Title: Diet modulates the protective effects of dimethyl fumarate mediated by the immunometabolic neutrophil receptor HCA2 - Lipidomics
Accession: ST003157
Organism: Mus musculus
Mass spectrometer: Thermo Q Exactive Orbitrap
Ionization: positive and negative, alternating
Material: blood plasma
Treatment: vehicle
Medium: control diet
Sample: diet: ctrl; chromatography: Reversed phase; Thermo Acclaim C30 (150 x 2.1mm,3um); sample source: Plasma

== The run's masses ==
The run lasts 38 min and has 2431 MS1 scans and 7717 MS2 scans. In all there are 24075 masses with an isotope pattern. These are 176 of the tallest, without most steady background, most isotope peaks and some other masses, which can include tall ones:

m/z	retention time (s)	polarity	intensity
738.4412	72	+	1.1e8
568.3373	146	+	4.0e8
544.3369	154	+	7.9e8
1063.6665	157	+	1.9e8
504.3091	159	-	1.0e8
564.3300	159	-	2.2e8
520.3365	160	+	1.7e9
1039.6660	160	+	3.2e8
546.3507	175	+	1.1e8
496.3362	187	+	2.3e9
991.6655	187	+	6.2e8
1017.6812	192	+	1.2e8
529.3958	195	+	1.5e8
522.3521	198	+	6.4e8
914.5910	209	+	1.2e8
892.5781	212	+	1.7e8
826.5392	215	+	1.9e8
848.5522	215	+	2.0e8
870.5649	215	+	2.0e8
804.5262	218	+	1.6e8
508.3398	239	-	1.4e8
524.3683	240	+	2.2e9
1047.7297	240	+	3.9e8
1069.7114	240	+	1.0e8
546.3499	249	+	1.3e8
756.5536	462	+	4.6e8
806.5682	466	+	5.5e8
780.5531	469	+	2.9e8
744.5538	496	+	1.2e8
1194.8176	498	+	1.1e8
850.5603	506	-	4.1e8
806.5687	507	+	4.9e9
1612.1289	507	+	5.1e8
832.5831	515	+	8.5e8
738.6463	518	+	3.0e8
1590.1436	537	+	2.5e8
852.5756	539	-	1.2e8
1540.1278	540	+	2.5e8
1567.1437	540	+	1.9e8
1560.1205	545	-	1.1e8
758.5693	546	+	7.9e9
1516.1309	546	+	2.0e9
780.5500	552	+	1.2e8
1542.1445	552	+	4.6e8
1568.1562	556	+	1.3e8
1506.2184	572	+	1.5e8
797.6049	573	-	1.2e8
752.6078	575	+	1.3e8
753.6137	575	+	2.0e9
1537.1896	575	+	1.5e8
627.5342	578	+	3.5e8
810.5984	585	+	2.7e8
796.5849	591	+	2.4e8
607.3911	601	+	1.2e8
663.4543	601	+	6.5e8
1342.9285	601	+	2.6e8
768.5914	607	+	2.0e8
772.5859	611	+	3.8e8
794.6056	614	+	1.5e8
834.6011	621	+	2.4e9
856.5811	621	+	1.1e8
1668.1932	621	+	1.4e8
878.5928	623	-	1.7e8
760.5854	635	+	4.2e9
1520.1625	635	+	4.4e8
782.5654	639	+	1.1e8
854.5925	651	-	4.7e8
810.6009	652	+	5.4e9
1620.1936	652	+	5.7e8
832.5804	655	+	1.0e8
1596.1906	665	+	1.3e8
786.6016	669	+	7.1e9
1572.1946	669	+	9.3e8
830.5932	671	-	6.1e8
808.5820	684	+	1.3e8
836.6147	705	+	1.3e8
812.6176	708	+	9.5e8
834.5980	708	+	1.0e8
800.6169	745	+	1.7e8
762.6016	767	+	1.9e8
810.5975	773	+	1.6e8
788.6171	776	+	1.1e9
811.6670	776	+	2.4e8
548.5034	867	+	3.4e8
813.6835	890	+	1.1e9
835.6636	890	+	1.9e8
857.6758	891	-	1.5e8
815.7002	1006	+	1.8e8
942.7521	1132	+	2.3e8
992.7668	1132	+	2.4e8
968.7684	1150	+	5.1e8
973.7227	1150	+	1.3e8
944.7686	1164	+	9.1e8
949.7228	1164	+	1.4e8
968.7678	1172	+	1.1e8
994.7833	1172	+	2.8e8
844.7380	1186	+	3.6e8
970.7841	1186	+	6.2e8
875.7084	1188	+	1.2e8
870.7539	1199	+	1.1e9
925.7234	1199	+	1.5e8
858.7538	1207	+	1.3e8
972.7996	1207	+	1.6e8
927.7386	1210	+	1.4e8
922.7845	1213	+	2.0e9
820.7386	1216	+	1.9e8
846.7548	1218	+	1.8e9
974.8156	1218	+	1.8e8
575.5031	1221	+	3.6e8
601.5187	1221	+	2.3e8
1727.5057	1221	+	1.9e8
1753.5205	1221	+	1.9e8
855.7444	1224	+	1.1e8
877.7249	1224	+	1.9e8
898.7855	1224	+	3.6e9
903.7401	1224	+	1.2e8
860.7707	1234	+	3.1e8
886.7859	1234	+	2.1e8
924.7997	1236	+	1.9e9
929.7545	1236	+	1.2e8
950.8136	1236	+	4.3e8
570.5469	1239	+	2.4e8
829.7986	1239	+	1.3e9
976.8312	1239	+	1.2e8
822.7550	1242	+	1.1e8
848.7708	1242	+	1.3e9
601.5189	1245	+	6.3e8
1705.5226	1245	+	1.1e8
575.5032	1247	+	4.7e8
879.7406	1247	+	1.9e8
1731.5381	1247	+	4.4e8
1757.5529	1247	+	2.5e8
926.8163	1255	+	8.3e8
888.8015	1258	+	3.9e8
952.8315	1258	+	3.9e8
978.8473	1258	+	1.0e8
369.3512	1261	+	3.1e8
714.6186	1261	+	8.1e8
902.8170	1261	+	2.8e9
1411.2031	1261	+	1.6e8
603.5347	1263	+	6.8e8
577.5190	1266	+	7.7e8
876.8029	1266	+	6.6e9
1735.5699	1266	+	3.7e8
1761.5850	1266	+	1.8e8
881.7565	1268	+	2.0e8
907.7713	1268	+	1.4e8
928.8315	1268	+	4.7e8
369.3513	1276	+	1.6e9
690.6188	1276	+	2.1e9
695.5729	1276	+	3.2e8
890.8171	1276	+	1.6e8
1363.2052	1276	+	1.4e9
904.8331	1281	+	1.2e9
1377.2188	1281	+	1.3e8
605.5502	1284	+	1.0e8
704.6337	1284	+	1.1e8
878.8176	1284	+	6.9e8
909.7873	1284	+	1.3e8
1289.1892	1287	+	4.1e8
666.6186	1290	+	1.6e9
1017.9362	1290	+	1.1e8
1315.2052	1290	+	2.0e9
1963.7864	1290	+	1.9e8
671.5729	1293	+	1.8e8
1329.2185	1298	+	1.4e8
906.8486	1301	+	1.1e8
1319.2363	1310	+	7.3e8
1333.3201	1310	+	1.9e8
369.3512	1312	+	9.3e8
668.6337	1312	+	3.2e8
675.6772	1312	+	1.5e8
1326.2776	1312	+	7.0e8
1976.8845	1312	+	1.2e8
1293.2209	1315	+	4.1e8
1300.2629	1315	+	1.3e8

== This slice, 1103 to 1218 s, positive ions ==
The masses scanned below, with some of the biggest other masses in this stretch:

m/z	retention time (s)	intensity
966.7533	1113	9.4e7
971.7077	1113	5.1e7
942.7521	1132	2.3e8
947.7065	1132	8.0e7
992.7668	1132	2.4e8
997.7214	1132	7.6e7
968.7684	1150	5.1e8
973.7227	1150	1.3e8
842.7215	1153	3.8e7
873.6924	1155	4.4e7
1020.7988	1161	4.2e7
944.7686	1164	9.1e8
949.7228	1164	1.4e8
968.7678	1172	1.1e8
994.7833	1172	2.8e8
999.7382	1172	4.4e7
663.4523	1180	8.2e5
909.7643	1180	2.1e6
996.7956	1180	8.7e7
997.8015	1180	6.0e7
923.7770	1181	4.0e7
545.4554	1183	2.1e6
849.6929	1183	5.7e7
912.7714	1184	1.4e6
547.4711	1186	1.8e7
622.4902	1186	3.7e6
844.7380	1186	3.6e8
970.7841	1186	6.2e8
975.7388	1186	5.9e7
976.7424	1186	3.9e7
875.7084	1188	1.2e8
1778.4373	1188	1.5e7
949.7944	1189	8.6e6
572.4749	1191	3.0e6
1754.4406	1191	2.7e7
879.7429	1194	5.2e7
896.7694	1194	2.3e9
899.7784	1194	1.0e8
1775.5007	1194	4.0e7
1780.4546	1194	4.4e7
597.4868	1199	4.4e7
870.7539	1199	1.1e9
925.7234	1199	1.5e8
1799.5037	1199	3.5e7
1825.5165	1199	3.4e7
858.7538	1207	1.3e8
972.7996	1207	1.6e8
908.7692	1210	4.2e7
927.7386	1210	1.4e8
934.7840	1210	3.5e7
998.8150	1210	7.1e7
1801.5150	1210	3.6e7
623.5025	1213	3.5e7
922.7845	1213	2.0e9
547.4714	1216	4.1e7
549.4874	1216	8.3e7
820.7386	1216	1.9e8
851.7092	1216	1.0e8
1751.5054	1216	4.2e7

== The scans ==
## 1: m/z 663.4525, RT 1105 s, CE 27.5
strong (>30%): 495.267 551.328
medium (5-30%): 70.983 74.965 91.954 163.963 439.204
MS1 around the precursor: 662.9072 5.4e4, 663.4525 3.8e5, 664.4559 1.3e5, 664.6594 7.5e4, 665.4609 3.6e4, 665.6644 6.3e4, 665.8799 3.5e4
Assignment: Likely Tris(2,4-di-tert-butylphenyl)phosphate, CC(C)(C)c1ccc(OP(=O)(Oc2ccc(C(C)(C)C)cc2C(C)(C)C)Oc2ccc(C(C)(C)C)cc2C(C)(C)C)c(C(C)(C)C)c1 or a close isomer (C42H63O4P, [M+H]+).
Peak formulas, by exact mass:
- 439.204: C26H32O4P+
- 495.267: C30H40O4P+
- 551.328: C34H48O4P+
Candidates for C42H63O4P [M+H]+, with the chance of each:
- 38% Tris(2,4-di-tert-butylphenyl)phosphate, CC(C)(C)c1ccc(OP(=O)(Oc2ccc(C(C)(C)C)cc2C(C)(C)C)Oc2ccc(C(C)(C)C)cc2C(C)(C)C)c(C(C)(C)C)c1
- 4% tris(3,5-ditert-butylphenyl) phosphate, CC(C)(C)c1cc(OP(=O)(Oc2cc(C(C)(C)C)cc(C(C)(C)C)c2)Oc2cc(C(C)(C)C)cc(C(C)(C)C)c2)cc(C(C)(C)C)c1
- 58% not listed

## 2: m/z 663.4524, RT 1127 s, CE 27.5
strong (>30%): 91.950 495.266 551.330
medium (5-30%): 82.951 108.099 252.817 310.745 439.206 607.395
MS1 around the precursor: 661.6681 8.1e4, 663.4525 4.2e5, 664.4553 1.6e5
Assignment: Likely Tris(2,4-di-tert-butylphenyl)phosphate, CC(C)(C)c1ccc(OP(=O)(Oc2ccc(C(C)(C)C)cc2C(C)(C)C)Oc2ccc(C(C)(C)C)cc2C(C)(C)C)c(C(C)(C)C)c1 or a close isomer (C42H63O4P, [M+H]+).
Peak formulas, by exact mass:
- 439.206: C26H32O4P+
- 495.266: C30H40O4P+
- 551.330: C34H48O4P+
- 607.395: C38H56O4P+ (loss of C4H8)
Candidates for C42H63O4P [M+H]+, with the chance of each:
- 38% Tris(2,4-di-tert-butylphenyl)phosphate, CC(C)(C)c1ccc(OP(=O)(Oc2ccc(C(C)(C)C)cc2C(C)(C)C)Oc2ccc(C(C)(C)C)cc2C(C)(C)C)c(C(C)(C)C)c1
- 4% tris(3,5-ditert-butylphenyl) phosphate, CC(C)(C)c1cc(OP(=O)(Oc2cc(C(C)(C)C)cc(C(C)(C)C)c2)Oc2cc(C(C)(C)C)cc(C(C)(C)C)c2)cc(C(C)(C)C)c1
- 58% not listed

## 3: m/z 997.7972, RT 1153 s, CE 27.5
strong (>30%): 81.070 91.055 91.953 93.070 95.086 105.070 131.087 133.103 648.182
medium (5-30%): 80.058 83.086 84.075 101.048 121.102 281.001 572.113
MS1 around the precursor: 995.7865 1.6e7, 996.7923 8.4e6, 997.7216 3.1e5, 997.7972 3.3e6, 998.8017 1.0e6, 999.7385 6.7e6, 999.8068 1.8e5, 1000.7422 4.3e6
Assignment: Ion formula probably C64H105N2O6+. This ion alone may not settle the call.
Peak formulas, by exact mass:
- 81.070: C6H9+
- 83.086: C6H11+
- 91.055: C7H7+
- 93.070: C7H9+
- 95.086: C7H11+
- 105.070: C8H9+
- 121.102: C9H13+
- 131.087: C10H11+
- 133.103: C10H13+

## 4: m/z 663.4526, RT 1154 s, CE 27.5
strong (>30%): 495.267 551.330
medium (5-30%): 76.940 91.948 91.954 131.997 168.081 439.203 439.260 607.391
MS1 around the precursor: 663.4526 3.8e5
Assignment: Likely Tris(2,4-di-tert-butylphenyl)phosphate, CC(C)(C)c1ccc(OP(=O)(Oc2ccc(C(C)(C)C)cc2C(C)(C)C)Oc2ccc(C(C)(C)C)cc2C(C)(C)C)c(C(C)(C)C)c1 or a close isomer (C42H63O4P, [M+H]+). Likely class: Organic phosphoric acids and derivatives.
Peak formulas, by exact mass:
- 439.203: C26H32O4P+
- 495.267: C30H40O4P+
- 551.330: C34H48O4P+
- 607.391: C38H56O4P+ (loss of C4H8)
Candidates for C42H63O4P [M+H]+, with the chance of each:
- 48% Tris(2,4-di-tert-butylphenyl)phosphate, CC(C)(C)c1ccc(OP(=O)(Oc2ccc(C(C)(C)C)cc2C(C)(C)C)Oc2ccc(C(C)(C)C)cc2C(C)(C)C)c(C(C)(C)C)c1
- 4% tris(3,5-ditert-butylphenyl) phosphate, CC(C)(C)c1cc(OP(=O)(Oc2cc(C(C)(C)C)cc(C(C)(C)C)c2)Oc2cc(C(C)(C)C)cc(C(C)(C)C)c2)cc(C(C)(C)C)c1
- 48% not listed

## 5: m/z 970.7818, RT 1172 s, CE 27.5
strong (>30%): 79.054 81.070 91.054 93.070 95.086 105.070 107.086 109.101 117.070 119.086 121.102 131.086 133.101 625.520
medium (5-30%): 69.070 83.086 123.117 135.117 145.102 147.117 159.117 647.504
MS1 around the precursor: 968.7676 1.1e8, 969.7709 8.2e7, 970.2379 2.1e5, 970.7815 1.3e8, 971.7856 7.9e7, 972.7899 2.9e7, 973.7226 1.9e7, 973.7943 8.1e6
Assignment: triacylglycerol; TG 60:11; C63H100O6; [M+NH4]+.
Peak formulas, by exact mass:
- 69.070: C5H9+
- 79.054: C6H7+
- 81.070: C6H9+
- 83.086: C6H11+
- 91.054: C7H7+
- 93.070: C7H9+
- 95.086: C7H11+
- 105.070: C8H9+
- 107.086: C8H11+
- 109.101: C8H13+
- 117.070: C9H9+
- 119.086: C9H11+
- 121.102: C9H13+
- 123.117: C9H15+
- 131.086: C10H11+
- 133.101: C10H13+
- 135.117: C10H15+
- 145.102: C11H13+
- 147.117: C11H15+
- 159.117: C12H15+
- 625.520: C41H69O4+
- 647.504: C43H67O4+

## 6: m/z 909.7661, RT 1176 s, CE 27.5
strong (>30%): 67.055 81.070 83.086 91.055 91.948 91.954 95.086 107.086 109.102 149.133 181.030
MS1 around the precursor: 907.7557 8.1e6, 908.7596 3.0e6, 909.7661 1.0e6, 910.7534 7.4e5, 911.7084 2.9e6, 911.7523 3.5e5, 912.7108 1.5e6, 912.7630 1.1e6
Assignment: The ion is C57H101N2O6+. This ion alone may not settle the call.
Peak formulas, by exact mass:
- 67.055: C5H7+
- 81.070: C6H9+
- 83.086: C6H11+
- 91.055: C7H7+
- 95.086: C7H11+
- 107.086: C8H11+
- 109.102: C8H13+
- 149.133: C11H17+

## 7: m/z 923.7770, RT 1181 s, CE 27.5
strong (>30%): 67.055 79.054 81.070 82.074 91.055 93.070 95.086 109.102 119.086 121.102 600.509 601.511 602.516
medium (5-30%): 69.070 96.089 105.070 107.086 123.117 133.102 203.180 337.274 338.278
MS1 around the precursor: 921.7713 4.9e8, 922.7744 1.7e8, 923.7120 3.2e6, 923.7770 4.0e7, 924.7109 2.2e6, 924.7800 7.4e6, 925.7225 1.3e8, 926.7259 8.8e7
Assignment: The ion is C58H103N2O6+. This ion alone may not settle the call.
Peak formulas, by exact mass:
- 67.055: C5H7+
- 69.070: C5H9+
- 79.054: C6H7+
- 81.070: C6H9+
- 91.055: C7H7+
- 93.070: C7H9+
- 95.086: C7H11+
- 105.070: C8H9+
- 107.086: C8H11+
- 109.102: C8H13+
- 119.086: C9H11+
- 121.102: C9H13+
- 123.117: C9H15+
- 133.102: C10H13+
- 203.180: C15H23+
- 337.274: C21H37O3+
- 602.516: C38H68NO4+

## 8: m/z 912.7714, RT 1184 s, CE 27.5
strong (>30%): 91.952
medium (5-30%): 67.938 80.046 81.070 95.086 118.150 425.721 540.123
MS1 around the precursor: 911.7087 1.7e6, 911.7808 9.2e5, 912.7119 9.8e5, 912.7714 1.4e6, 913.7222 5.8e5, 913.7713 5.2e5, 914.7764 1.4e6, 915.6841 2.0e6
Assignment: Small ions: 95.086 C7H11+, 81.070 C6H9+. Formula: undetermined. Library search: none.

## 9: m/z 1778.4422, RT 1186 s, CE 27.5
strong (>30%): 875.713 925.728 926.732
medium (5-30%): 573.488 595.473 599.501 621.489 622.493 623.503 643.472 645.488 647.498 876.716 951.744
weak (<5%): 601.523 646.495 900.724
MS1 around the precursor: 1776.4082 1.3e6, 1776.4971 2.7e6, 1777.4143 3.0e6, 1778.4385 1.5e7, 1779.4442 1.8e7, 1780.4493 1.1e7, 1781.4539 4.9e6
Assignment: Ion formula probably C116H193O12+. This ion alone may not settle the call. Some main peaks are unassigned, so the spectrum may be mixed.

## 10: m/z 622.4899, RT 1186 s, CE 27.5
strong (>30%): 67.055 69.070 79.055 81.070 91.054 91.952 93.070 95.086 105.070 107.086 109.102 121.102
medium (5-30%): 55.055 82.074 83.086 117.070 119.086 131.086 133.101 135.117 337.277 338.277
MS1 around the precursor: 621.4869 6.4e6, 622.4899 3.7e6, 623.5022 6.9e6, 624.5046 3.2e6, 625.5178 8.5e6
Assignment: Small ions: 135.117 C10H15+, 121.102 C9H13+, 119.086 C9H11+, 117.070 C9H9+, 109.102 C8H13+, 107.086 C8H11+, 105.070 C8H9+, 95.086 C7H11+, 93.070 C7H9+, 91.054 C7H7+, 83.086 C6H11+, 81.070 C6H9+, 79.055 C6H7+, 69.070 C5H9+, 67.055 C5H7+, 55.055 C4H7+. Commonly read as 91.054 (benzyl or tropylium), though other structures fit. Formula: undetermined. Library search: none.

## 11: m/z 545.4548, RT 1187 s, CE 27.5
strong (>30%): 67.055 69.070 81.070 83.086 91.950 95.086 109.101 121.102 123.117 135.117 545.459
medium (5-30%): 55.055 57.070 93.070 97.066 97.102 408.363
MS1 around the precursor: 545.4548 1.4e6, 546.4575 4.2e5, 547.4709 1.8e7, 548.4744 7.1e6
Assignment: The ion is C33H62NaO4+. This ion alone may not settle the call.
Peak formulas, by exact mass:
- 55.055: C4H7+
- 57.070: C4H9+
- 67.055: C5H7+
- 69.070: C5H9+
- 81.070: C6H9+
- 83.086: C6H11+
- 93.070: C7H9+
- 95.086: C7H11+
- 97.066: C6H9O+
- 97.102: C7H13+
- 109.101: C8H13+
- 121.102: C9H13+
- 123.117: C9H15+
- 135.117: C10H15+
- 545.459: precursor

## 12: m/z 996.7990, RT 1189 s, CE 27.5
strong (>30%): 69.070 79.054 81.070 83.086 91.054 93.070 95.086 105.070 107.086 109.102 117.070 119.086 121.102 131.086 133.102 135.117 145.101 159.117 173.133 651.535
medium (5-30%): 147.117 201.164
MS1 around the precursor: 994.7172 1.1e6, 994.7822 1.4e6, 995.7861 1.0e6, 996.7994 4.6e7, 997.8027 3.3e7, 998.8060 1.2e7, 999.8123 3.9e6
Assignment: triacylglycerol; TG 62:12; C65H102O6; [M+NH4]+.
Peak formulas, by exact mass:
- 69.070: C5H9+
- 79.054: C6H7+
- 81.070: C6H9+
- 83.086: C6H11+
- 91.054: C7H7+
- 93.070: C7H9+
- 95.086: C7H11+
- 105.070: C8H9+
- 107.086: C8H11+
- 109.102: C8H13+
- 117.070: C9H9+
- 119.086: C9H11+
- 121.102: C9H13+
- 131.086: C10H11+
- 133.102: C10H13+
- 135.117: C10H15+
- 145.101: C11H13+
- 147.117: C11H15+
- 159.117: C12H15+
- 173.133: C13H17+
- 201.164: C15H21+
- 651.535: C43H71O4+

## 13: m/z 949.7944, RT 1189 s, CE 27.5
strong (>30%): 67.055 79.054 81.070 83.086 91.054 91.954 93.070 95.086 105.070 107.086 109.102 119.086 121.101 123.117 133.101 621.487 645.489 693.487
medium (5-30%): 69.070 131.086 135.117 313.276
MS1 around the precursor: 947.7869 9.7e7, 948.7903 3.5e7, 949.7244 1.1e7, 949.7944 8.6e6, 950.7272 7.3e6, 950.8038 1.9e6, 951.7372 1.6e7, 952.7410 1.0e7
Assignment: The ion is C60H105N2O6+. This ion alone may not settle the call.
Peak formulas, by exact mass:
- 67.055: C5H7+
- 69.070: C5H9+
- 79.054: C6H7+
- 81.070: C6H9+
- 83.086: C6H11+
- 91.054: C7H7+
- 93.070: C7H9+
- 95.086: C7H11+
- 105.070: C8H9+
- 107.086: C8H11+
- 109.102: C8H13+
- 119.086: C9H11+
- 121.101: C9H13+
- 123.117: C9H15+
- 131.086: C10H11+
- 133.101: C10H13+
- 135.117: C10H15+
- 313.276: C19H37O3+
- 645.489: C38H65N2O6+

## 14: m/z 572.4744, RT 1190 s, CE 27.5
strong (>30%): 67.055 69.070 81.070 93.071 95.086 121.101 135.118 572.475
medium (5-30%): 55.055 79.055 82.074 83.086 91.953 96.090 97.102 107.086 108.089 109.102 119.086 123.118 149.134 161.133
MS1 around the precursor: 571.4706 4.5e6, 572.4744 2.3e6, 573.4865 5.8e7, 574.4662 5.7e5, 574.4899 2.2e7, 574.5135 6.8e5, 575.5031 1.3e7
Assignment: Small ions: 161.133 C12H17+, 149.134 C11H17+, 135.118 C10H15+, 123.118 C9H15+, 121.101 C9H13+, 119.086 C9H11+, 109.102 C8H13+, 107.086 C8H11+, 97.102 C7H13+, 95.086 C7H11+, 93.071 C7H9+, 83.086 C6H11+, 81.070 C6H9+, 79.055 C6H7+, 69.070 C5H9+, 67.055 C5H7+, 55.055 C4H7+. Formula: undetermined. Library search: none.

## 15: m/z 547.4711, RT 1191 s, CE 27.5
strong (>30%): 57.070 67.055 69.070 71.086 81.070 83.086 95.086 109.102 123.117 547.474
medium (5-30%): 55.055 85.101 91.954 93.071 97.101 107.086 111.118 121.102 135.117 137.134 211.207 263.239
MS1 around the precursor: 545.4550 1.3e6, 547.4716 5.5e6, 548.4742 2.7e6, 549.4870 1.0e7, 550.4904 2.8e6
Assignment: The ion is C35H63O4+. Likely class: Glycerolipids.
Peak formulas, by exact mass:
- 55.055: C4H7+
- 57.070: C4H9+
- 67.055: C5H7+
- 69.070: C5H9+
- 71.086: C5H11+
- 81.070: C6H9+
- 83.086: C6H11+
- 85.101: C6H13+
- 93.071: C7H9+
- 95.086: C7H11+
- 97.101: C7H13+
- 107.086: C8H11+
- 109.102: C8H13+
- 111.118: C8H15+
- 121.102: C9H13+
- 123.117: C9H15+
- 135.117: C10H15+
- 137.134: C10H17+
- 211.207: C14H27O+
- 263.239: C18H31O+
- 547.474: precursor

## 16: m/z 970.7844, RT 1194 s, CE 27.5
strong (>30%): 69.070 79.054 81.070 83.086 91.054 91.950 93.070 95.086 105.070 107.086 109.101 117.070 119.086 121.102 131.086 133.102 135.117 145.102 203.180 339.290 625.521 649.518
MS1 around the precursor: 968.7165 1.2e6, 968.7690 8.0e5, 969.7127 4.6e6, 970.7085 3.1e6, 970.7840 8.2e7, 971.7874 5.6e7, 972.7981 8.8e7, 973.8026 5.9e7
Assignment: The ion is C63H104NO6+. Likely class: Glycerolipids.
Peak formulas, by exact mass:
- 69.070: C5H9+
- 79.054: C6H7+
- 81.070: C6H9+
- 83.086: C6H11+
- 91.054: C7H7+
- 93.070: C7H9+
- 95.086: C7H11+
- 105.070: C8H9+
- 107.086: C8H11+
- 109.101: C8H13+
- 117.070: C9H9+
- 119.086: C9H11+
- 121.102: C9H13+
- 131.086: C10H11+
- 133.102: C10H13+
- 135.117: C10H15+
- 145.102: C11H13+
- 203.180: C15H23+
- 339.290: C21H39O3+
- 625.521: C41H69O4+
- 649.518: C43H69O4+

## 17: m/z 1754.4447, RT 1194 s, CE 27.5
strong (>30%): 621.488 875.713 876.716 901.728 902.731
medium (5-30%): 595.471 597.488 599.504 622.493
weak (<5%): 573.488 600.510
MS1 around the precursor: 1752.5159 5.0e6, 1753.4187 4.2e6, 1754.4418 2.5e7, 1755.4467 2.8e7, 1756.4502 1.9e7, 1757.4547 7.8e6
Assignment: Ion formula probably C114H193O12+. This ion alone may not settle the call. Some main peaks are unassigned, so the spectrum may be mixed.

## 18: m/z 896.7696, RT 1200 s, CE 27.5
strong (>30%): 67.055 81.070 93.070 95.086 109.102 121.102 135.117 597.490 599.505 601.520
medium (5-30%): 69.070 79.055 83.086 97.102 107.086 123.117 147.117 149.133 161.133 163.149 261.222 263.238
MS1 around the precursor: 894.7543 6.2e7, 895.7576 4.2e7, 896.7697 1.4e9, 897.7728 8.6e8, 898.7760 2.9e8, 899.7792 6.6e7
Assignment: triacylglycerol; TG 54:6; C57H98O6; [M+NH4]+. Sum composition; the individual chains are not resolved.
Peak formulas, by exact mass:
- 67.055: C5H7+
- 69.070: C5H9+
- 79.055: C6H7+
- 81.070: C6H9+
- 83.086: C6H11+
- 93.070: C7H9+
- 95.086: C7H11+
- 97.102: C7H13+
- 107.086: C8H11+
- 109.102: C8H13+
- 121.102: C9H13+
- 123.117: C9H15+
- 135.117: C10H15+
- 147.117: C11H15+
- 149.133: C11H17+
- 161.133: C12H17+
- 163.149: C12H19+
- 261.222: C18H29O+
- 263.238: C18H31O+
- 597.490: C39H65O4+
- 599.505: C39H67O4+
- 601.520: C39H69O4+

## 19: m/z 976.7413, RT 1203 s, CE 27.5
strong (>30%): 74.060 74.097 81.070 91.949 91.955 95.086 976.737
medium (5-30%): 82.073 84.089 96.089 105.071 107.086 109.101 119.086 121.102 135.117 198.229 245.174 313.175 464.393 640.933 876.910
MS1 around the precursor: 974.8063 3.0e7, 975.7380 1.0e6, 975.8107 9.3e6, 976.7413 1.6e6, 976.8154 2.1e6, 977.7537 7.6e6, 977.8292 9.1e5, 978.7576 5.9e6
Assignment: Small ions: 135.117 C10H15+, 121.102 C9H13+, 119.086 C9H11+, 109.101 C8H13+, 107.086 C8H11+, 105.071 C8H9+, 95.086 C7H11+, 81.070 C6H9+, 74.097 C4H12N+, 74.060 C3H8NO+. Formula: undetermined. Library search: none. The spectrum may be mixed.

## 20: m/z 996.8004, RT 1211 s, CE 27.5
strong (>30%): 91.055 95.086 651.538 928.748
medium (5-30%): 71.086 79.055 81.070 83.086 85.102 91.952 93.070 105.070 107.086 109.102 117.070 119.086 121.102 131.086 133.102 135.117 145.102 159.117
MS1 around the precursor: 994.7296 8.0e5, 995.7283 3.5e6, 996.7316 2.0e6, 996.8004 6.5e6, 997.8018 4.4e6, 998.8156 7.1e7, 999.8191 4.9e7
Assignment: Ion formula probably C65H106NO6+.
Peak formulas, by exact mass:
- 71.086: C5H11+
- 79.055: C6H7+
- 81.070: C6H9+
- 83.086: C6H11+
- 85.102: C6H13+
- 91.055: C7H7+
- 93.070: C7H9+
- 95.086: C7H11+
- 105.070: C8H9+
- 107.086: C8H11+
- 109.102: C8H13+
- 117.070: C9H9+
- 119.086: C9H11+
- 121.102: C9H13+
- 131.086: C10H11+
- 133.102: C10H13+
- 135.117: C10H15+
- 145.102: C11H13+
- 159.117: C12H15+
- 651.538: C43H71O4+
- 928.748: C60H98NO6+ (loss of C5H8)

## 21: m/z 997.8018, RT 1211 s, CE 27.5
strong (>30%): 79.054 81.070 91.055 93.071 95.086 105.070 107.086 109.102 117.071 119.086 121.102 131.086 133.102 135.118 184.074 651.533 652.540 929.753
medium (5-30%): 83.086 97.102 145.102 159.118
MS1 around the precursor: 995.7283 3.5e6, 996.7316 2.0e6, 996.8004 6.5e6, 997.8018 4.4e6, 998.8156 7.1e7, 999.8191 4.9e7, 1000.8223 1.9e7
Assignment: Small ions: 159.118 C12H15+, 145.102 C11H13+, 135.118 C10H15+, 133.102 C10H13+, 131.086 C10H11+, 121.102 C9H13+, 119.086 C9H11+, 117.071 C9H9+, 109.102 C8H13+, 107.086 C8H11+, 105.070 C8H9+, 97.102 C7H13+, 95.086 C7H11+, 93.071 C7H9+, 91.055 C7H7+, 83.086 C6H11+, 81.070 C6H9+, 79.054 C6H7+. Commonly read as 91.055 (benzyl or tropylium), though other structures fit. Formula: undetermined. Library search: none.

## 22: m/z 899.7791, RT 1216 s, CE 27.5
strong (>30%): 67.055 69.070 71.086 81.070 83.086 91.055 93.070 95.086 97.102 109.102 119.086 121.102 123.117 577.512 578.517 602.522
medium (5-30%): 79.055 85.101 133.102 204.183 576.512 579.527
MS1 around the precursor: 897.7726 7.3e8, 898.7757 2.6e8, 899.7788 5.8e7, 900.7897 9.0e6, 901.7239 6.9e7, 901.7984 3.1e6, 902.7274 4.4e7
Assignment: Ion formula probably C56H103N2O6+. This ion alone may not settle the call.
Peak formulas, by exact mass:
- 67.055: C5H7+
- 69.070: C5H9+
- 71.086: C5H11+
- 79.055: C6H7+
- 81.070: C6H9+
- 83.086: C6H11+
- 85.101: C6H13+
- 91.055: C7H7+
- 93.070: C7H9+
- 95.086: C7H11+
- 97.102: C7H13+
- 109.102: C8H13+
- 119.086: C9H11+
- 121.102: C9H13+
- 123.117: C9H15+
- 133.102: C10H13+
- 578.517: C36H68NO4+
- 579.527: C39H67N2O+

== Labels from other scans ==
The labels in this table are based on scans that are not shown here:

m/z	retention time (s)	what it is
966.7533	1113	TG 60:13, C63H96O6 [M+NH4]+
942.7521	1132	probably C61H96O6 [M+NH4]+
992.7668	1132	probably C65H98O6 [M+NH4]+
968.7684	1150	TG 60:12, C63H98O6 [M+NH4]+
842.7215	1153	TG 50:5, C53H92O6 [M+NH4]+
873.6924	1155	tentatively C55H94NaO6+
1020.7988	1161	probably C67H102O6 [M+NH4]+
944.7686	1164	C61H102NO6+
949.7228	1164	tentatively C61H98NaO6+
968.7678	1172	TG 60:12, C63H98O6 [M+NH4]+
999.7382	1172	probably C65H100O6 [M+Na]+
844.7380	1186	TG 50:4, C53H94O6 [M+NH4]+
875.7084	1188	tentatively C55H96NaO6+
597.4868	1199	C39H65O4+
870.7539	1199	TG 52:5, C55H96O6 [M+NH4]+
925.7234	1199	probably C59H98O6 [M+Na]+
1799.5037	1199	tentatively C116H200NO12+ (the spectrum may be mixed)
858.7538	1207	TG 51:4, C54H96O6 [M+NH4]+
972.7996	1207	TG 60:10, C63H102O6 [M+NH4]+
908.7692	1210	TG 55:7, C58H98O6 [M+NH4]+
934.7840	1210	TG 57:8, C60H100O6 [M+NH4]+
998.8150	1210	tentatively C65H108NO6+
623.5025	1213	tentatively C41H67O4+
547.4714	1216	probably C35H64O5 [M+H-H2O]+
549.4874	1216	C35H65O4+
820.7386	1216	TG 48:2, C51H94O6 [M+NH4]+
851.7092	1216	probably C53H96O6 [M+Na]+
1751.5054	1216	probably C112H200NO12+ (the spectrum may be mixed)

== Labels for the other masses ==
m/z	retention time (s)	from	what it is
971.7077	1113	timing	probably [M+Na]+ of the molecule that gives 966.7533 (TG 60:13)
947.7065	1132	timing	probably [M+Na]+ of the molecule that gives 942.7521 (C61H96O6)
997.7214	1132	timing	probably [M+Na]+ of the molecule that gives 992.7668 (C65H98O6)
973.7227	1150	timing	probably [M+Na]+ of the molecule that gives 968.7684 (TG 60:12)
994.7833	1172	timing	probably [M+NH4]+ of the molecule that gives 999.7382 (C65H100O6)
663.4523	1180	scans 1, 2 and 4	likely Tris(2,4-di-tert-butylphenyl)phosphate or an isomer, C42H63O4P [M+H]+, usually a lab contaminant
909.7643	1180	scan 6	probably C57H101N2O6+
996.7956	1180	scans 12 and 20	TG 62:12, C65H102O6 [M+NH4]+
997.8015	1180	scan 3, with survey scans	probably an isotope peak of 996.7956, and not the ion that its scan alone suggests
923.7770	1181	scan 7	probably C58H103N2O6+
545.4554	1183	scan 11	probably C33H62NaO4+
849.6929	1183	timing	probably [M+Na]+ of the molecule that gives 844.7380 (TG 50:4)
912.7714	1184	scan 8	unknown
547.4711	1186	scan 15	C35H63O4+
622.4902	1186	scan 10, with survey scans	probably an isotope peak of 621.4870
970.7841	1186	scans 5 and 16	TG 60:11, C63H100O6 [M+NH4]+
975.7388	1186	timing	probably [M+Na]+ of the molecule that gives 970.7841 (TG 60:11)
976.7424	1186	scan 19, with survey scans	probably an isotope peak of 975.7388
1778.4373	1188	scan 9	tentatively C116H193O12+ (the spectrum may be mixed)
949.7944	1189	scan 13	probably C60H105N2O6+
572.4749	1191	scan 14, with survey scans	probably an isotope peak of 571.4708
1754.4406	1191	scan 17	tentatively C114H193O12+ (the spectrum may be mixed)
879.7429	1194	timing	probably [M+H]+ of the molecule that gives 896.7694 (TG 54:6)
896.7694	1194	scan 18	TG 54:6, C57H98O6 [M+NH4]+
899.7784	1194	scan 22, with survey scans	probably an isotope peak of 896.7694, and not the ion that its scan alone suggests
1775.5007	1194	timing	probably [2M+NH4]+ of the molecule that gives 896.7694 (TG 54:6)
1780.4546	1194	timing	probably [2M+Na]+ of the molecule that gives 896.7694 (TG 54:6)
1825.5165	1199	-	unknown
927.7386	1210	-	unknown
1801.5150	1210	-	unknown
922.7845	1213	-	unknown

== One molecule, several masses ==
- At 1113 s, 2 masses probably come from one molecule, TG 60:13 (C63H96O6): 966.7533 [M+NH4]+ and 971.7077 [M+Na]+.
- At 1132 s, 2 masses probably come from one molecule, C65H98O6: 992.7668 [M+NH4]+ and 997.7214 [M+Na]+.
- At 1132 s, 2 masses probably come from one molecule, C61H96O6: 942.7521 [M+NH4]+ and 947.7065 [M+Na]+.
- At 1150 s, 2 masses probably come from one molecule, TG 60:12 (C63H98O6): 968.7684 [M+NH4]+ and 973.7227 [M+Na]+.
- At 1172 s, 2 masses probably come from one molecule, C65H100O6: 999.7382 [M+Na]+ and 994.7833 [M+NH4]+.
- At 1186 s, 2 masses probably come from one molecule, TG 60:11 (C63H100O6): 970.7841 [M+NH4]+ and 975.7388 [M+Na]+.
- At 1186 s, 2 masses probably come from one molecule, TG 50:4 (C53H94O6): 844.7380 [M+NH4]+ and 849.6929 [M+Na]+.
- At 1194 s, 4 masses probably come from one molecule, TG 54:6 (C57H98O6): 896.7694 [M+NH4]+, 879.7429 [M+H]+, 1780.4546 [2M+Na]+ and 1775.5007 [2M+NH4]+.